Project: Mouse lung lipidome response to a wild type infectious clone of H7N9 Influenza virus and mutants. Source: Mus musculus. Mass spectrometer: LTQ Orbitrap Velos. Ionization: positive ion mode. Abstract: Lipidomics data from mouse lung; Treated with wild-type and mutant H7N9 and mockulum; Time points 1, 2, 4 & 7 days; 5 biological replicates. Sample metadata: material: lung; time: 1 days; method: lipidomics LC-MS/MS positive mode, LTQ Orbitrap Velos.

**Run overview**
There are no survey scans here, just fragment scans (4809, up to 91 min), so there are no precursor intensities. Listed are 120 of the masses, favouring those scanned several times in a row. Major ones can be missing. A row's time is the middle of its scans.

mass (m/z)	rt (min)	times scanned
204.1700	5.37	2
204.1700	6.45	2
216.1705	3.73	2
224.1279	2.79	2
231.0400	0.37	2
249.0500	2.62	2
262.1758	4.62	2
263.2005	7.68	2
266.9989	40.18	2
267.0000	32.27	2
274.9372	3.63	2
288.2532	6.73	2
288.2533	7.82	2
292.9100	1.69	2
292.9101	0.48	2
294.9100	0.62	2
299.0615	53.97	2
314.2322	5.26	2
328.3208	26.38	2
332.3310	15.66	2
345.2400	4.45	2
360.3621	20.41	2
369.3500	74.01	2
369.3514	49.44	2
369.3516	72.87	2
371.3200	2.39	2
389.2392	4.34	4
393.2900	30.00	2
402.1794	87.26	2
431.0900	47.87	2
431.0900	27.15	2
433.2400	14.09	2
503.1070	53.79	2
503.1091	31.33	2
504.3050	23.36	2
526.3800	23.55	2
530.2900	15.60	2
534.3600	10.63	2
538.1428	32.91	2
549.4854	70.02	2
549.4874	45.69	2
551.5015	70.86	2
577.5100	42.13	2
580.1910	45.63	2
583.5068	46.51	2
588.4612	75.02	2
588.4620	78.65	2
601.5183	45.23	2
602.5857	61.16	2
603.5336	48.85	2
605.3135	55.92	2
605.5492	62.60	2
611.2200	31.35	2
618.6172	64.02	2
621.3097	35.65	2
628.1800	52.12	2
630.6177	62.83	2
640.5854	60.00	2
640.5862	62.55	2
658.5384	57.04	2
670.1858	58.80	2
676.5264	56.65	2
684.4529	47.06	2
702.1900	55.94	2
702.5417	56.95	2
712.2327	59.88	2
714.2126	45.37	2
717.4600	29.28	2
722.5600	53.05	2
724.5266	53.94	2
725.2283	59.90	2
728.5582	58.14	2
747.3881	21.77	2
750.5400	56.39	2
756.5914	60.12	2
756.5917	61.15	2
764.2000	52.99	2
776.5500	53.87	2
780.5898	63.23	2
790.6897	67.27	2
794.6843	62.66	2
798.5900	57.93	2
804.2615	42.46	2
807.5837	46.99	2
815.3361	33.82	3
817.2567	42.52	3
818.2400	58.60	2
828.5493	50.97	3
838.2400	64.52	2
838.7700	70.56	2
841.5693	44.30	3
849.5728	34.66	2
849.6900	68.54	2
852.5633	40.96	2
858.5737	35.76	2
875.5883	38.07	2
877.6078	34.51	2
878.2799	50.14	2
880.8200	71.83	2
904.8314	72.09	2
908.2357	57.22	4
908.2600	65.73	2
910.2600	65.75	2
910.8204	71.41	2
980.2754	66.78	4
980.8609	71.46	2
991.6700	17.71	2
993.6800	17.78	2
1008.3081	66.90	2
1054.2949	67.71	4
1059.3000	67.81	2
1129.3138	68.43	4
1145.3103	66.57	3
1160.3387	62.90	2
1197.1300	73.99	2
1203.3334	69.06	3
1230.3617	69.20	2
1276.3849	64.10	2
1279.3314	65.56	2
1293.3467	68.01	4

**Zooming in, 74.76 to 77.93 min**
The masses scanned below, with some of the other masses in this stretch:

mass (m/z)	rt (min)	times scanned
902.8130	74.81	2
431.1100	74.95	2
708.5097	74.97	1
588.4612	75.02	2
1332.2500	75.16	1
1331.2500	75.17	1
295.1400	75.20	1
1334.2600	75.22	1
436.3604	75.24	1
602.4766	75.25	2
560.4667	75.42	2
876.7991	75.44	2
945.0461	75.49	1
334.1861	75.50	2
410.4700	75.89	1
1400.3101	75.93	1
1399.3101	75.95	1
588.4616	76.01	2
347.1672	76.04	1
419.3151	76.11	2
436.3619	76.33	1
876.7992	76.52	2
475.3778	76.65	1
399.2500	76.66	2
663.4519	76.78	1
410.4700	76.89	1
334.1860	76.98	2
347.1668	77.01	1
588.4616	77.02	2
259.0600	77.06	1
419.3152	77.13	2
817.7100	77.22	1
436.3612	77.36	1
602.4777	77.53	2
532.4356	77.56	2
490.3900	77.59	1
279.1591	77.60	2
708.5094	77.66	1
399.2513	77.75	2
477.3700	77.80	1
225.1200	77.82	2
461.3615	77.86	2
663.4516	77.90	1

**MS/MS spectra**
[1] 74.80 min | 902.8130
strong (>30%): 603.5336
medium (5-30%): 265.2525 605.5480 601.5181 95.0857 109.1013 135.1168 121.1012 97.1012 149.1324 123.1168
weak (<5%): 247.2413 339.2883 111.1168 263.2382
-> Lipid: TG 54:3 (C57H104O6, [M+NH4]+).
Peak assignments:
  95.0857 C7H11+
  97.1012 C7H13+
  109.1013 C8H13+
  111.1168 C8H15+
  121.1012 C9H13+
  123.1168 C9H15+
  135.1168 C10H15+
  149.1324 C11H17+
  247.2413 C18H31+
  263.2382 C18H31O+
  265.2525 C18H33O+
  339.2883 C21H39O3+
  601.5181 C39H69O4+
  603.5336 C39H71O4+
  605.5480 C39H73O4+

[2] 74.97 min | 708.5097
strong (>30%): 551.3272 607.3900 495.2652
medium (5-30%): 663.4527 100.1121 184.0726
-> Losses from the precursor: C2H7N to 663.4527. Low-mass fragments fit 100.1121 C6H14N+. Tentative formulas, best first: C44H71NO4P+, score 0.12. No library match.

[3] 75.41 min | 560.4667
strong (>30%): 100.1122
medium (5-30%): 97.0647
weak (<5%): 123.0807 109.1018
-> The ion is C35H62NO4+.
Peak assignments:
  97.0647 C6H9O+
  100.1122 C6H14N+
  109.1018 C8H13+
  123.0807 C8H11O+

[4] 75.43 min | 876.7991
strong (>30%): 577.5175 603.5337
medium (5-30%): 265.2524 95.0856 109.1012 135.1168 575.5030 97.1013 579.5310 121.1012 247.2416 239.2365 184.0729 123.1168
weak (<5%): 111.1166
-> Level 3: TG 52:2 | C55H102O6 | [M+NH4]+.
Peak assignments:
  95.0856 C7H11+
  97.1013 C7H13+
  109.1012 C8H13+
  111.1166 C8H15+
  121.1012 C9H13+
  123.1168 C9H15+
  135.1168 C10H15+
  239.2365 C16H31O+
  247.2416 C18H31+
  265.2524 C18H33O+
  575.5030 C37H67O4+
  577.5175 C37H69O4+
  603.5337 C39H71O4+

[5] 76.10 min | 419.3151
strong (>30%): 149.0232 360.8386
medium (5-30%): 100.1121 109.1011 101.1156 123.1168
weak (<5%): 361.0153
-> C26H43O4+; most likely C26H42O4 as [M+H]+. No structure assigned. Class: Benzene and substituted derivatives.
Peak assignments:
  109.1011 C8H13+
  123.1168 C9H15+
  149.0232 C8H5O3+

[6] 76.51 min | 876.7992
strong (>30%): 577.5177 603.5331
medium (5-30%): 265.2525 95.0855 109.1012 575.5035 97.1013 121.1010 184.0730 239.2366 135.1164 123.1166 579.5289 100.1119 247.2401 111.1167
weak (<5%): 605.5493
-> Level 3: TG 52:2 | C55H102O6 | [M+NH4]+. Sum composition; the individual chains are not resolved.
Peak assignments:
  95.0855 C7H11+
  97.1013 C7H13+
  100.1119 C6H14N+
  109.1012 C8H13+
  111.1167 C8H15+
  121.1010 C9H13+
  123.1166 C9H15+
  135.1164 C10H15+
  239.2366 C16H31O+
  265.2525 C18H33O+
  575.5035 C37H67O4+
  577.5177 C37H69O4+
  603.5331 C39H71O4+
  605.5493 C39H73O4+

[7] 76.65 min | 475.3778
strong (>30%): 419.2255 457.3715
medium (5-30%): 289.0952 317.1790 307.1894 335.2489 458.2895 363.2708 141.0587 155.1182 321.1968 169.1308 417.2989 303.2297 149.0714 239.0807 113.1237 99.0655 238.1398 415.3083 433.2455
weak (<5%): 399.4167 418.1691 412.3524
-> Tentative composition C30H51O4+. Some main peaks are unassigned, so the spectrum may be mixed.

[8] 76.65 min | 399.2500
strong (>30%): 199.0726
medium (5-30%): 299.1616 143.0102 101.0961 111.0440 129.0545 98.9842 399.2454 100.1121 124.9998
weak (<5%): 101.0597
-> Level 3: C18H39O7P | [M+H]+ | Tri(butoxyethyl)phosphate or isomer | CCCCOCCOP(=O)(OCCOCCCC)OCCOCCCC. Class: Organic acids and derivatives > Organic phosphoric acids and derivatives.
Peak assignments:
  98.9842 H4O4P+
  101.0961 C6H13O+
  124.9998 C2H6O4P+
  143.0102 C2H8O5P+
  199.0726 C6H16O5P+
  299.1616 C12H28O6P+

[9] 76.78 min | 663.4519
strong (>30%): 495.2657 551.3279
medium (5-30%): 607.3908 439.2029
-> Neutral formula C42H63O4P ([M+H]+); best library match Tris(2,4-di-tert-butylphenyl)phosphate, SMILES CC(C)(C)c1ccc(OP(=O)(Oc2ccc(C(C)(C)C)cc2C(C)(C)C)Oc2ccc(C(C)(C)C)cc2C(C)(C)C)c(C(C)(C)C)c1. Belongs to Organic phosphoric acids and derivatives.
Peak assignments:
  439.2029 C26H32O4P+
  495.2657 C30H40O4P+
  551.3279 C34H48O4P+
  607.3908 C38H56O4P+

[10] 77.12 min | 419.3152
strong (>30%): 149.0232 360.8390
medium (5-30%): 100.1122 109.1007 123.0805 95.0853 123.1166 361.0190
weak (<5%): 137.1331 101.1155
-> C26H43O4+; most likely C26H42O4 as [M+H]+. No structure assigned. Class: Benzene and substituted derivatives.
Peak assignments:
  95.0853 C7H11+
  109.1007 C8H13+
  123.0805 C8H11O+
  123.1166 C9H15+
  137.1331 C10H17+
  149.0232 C8H5O3+

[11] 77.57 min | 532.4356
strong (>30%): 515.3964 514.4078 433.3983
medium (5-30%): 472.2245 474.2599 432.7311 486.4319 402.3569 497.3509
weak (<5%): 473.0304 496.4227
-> Tentative composition C33H58NO4+.

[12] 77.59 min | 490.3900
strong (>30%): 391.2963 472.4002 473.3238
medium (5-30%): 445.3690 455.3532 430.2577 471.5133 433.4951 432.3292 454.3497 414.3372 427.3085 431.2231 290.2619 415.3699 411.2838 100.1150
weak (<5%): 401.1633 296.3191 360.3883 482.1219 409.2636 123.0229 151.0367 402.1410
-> Tentative composition C30H52NO4+. A better scan would help confirm this.

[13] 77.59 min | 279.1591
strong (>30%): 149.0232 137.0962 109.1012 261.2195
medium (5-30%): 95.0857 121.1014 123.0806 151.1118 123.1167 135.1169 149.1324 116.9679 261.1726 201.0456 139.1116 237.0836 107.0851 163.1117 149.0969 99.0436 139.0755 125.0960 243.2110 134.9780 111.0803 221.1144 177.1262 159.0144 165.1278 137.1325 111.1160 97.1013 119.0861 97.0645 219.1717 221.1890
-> C16H23O4+; most likely C16H22O4 as [M+H]+. No structure assigned. Class: Benzene and substituted derivatives.
Ranked candidates for C16H22O4 [M+H]+:
  Dibutyl phthalate, CCCCOC(=O)c1ccccc1C(=O)OCCCC (0.20)
  Diisobutyl phthalate, CC(C)COC(=O)c1ccccc1C(=O)OCC(C)C (0.06)
  something else (0.74)
Peak assignments:
  95.0857 C7H11+
  97.0645 C6H9O+
  97.1013 C7H13+
  99.0436 C5H7O2+
  107.0851 C8H11+
  109.1012 C8H13+
  111.0803 C7H11O+
  111.1160 C8H15+
  119.0861 C9H11+
  121.1014 C9H13+
  123.0806 C8H11O+
  123.1167 C9H15+
  125.0960 C8H13O+
  135.1169 C10H15+
  137.0962 C9H13O+
  137.1325 C10H17+
  139.0755 C8H11O2+
  139.1116 C9H15O+
  149.0232 C8H5O3+
  149.0969 C10H13O+
  149.1324 C11H17+
  151.1118 C10H15O+
  163.1117 C11H15O+
  165.1278 C11H17O+

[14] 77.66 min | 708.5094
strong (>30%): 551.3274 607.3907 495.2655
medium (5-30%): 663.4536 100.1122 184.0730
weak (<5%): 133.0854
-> Losses from the precursor: C2H7N to 663.4536. Low-mass fragments fit 100.1122 C6H14N+. Tentative formulas, best first: C46H66N3O3+, score 0.09. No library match.

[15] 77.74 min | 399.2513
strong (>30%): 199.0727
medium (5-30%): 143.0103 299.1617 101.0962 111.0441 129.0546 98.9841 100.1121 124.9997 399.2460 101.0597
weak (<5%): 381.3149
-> Tentative: Tri(butoxyethyl)phosphate (C18H39O7P, [M+H]+), CCCCOCCOP(=O)(OCCOCCCC)OCCOCCCC, or a close isomer.
Peak assignments:
  124.9997 C2H6O4P+
  143.0103 C2H8O5P+
  199.0727 C6H16O5P+
  299.1617 C12H28O6P+
  399.2460 precursor

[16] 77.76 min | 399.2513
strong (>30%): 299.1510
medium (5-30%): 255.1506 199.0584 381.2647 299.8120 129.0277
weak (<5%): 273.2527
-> The ion is C18H40O7P+. A better scan would help confirm this. Some main peaks are unassigned, so the spectrum may be mixed.

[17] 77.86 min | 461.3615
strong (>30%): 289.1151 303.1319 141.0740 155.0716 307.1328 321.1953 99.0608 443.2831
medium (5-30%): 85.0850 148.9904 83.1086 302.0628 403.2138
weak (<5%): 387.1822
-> The ion is C29H49O4+. A better scan would help confirm this. Some main peaks are unassigned, so the spectrum may be mixed.

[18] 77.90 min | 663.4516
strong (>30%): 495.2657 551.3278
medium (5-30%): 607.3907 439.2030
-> [M+H]+ of Tris(2,4-di-tert-butylphenyl)phosphate (C42H63O4P); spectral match. CC(C)(C)c1ccc(OP(=O)(Oc2ccc(C(C)(C)C)cc2C(C)(C)C)Oc2ccc(C(C)(C)C)cc2C(C)(C)C)c(C(C)(C)C)c1. Belongs to Organic phosphoric acids and derivatives.
Peak assignments:
  439.2030 C26H32O4P+
  495.2657 C30H40O4P+
  551.3278 C34H48O4P+
  607.3907 C38H56O4P+

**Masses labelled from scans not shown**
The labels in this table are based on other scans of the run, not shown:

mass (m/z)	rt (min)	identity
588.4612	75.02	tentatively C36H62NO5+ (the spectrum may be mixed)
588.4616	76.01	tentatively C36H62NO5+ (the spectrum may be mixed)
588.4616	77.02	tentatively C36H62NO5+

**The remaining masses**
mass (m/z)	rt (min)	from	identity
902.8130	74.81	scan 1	TG 54:3, C57H104O6 [M+NH4]+
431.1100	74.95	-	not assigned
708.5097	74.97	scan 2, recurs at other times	not assigned (perhaps background, or a peak's tail)
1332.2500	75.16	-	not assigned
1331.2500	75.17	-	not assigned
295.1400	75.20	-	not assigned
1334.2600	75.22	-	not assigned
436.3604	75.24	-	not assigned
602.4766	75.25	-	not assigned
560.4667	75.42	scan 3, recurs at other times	C35H62NO4+ (perhaps background, or a peak's tail)
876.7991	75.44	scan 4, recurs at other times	TG 52:2, C55H102O6 [M+NH4]+ (perhaps background, or a peak's tail)
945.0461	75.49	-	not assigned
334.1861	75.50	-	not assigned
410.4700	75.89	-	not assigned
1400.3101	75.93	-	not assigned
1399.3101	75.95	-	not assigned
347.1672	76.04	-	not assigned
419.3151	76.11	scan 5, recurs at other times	probably C26H42O4 [M+H]+ (perhaps background, or a peak's tail)
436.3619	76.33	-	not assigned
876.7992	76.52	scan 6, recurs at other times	TG 52:2, C55H102O6 [M+NH4]+ (perhaps background, or a peak's tail)
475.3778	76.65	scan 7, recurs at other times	tentatively C30H51O4+ (the spectrum may be mixed) (perhaps background, or a peak's tail)
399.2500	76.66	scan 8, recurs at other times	tentatively Tri(butoxyethyl)phosphate or an isomer, C18H39O7P [M+H]+, usually a lab contaminant (perhaps background, or a peak's tail)
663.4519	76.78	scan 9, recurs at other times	putatively Tris(2,4-di-tert-butylphenyl)phosphate, C42H63O4P [M+H]+, usually a lab contaminant (perhaps background, or a peak's tail)
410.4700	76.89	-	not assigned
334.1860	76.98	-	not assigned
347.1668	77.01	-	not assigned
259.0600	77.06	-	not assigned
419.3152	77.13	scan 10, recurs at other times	probably C26H42O4 [M+H]+ (perhaps background, or a peak's tail)
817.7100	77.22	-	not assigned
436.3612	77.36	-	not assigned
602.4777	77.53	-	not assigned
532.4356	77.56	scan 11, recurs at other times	tentatively C33H58NO4+ (perhaps background, or a peak's tail)
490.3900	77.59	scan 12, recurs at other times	tentatively C30H52NO4+ (perhaps background, or a peak's tail)
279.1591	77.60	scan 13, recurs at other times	probably C16H22O4 [M+H]+ (perhaps background, or a peak's tail)
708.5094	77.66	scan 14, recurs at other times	not assigned (perhaps background, or a peak's tail)
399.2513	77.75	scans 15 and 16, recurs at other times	tentatively Tri(butoxyethyl)phosphate or an isomer, C18H39O7P [M+H]+, usually a lab contaminant (perhaps background, or a peak's tail)
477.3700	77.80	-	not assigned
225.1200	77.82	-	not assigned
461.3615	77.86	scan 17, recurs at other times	probably C29H49O4+ (the spectrum may be mixed) (perhaps background, or a peak's tail)
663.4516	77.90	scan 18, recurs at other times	putatively Tris(2,4-di-tert-butylphenyl)phosphate, C42H63O4P [M+H]+, usually a lab contaminant (perhaps background, or a peak's tail)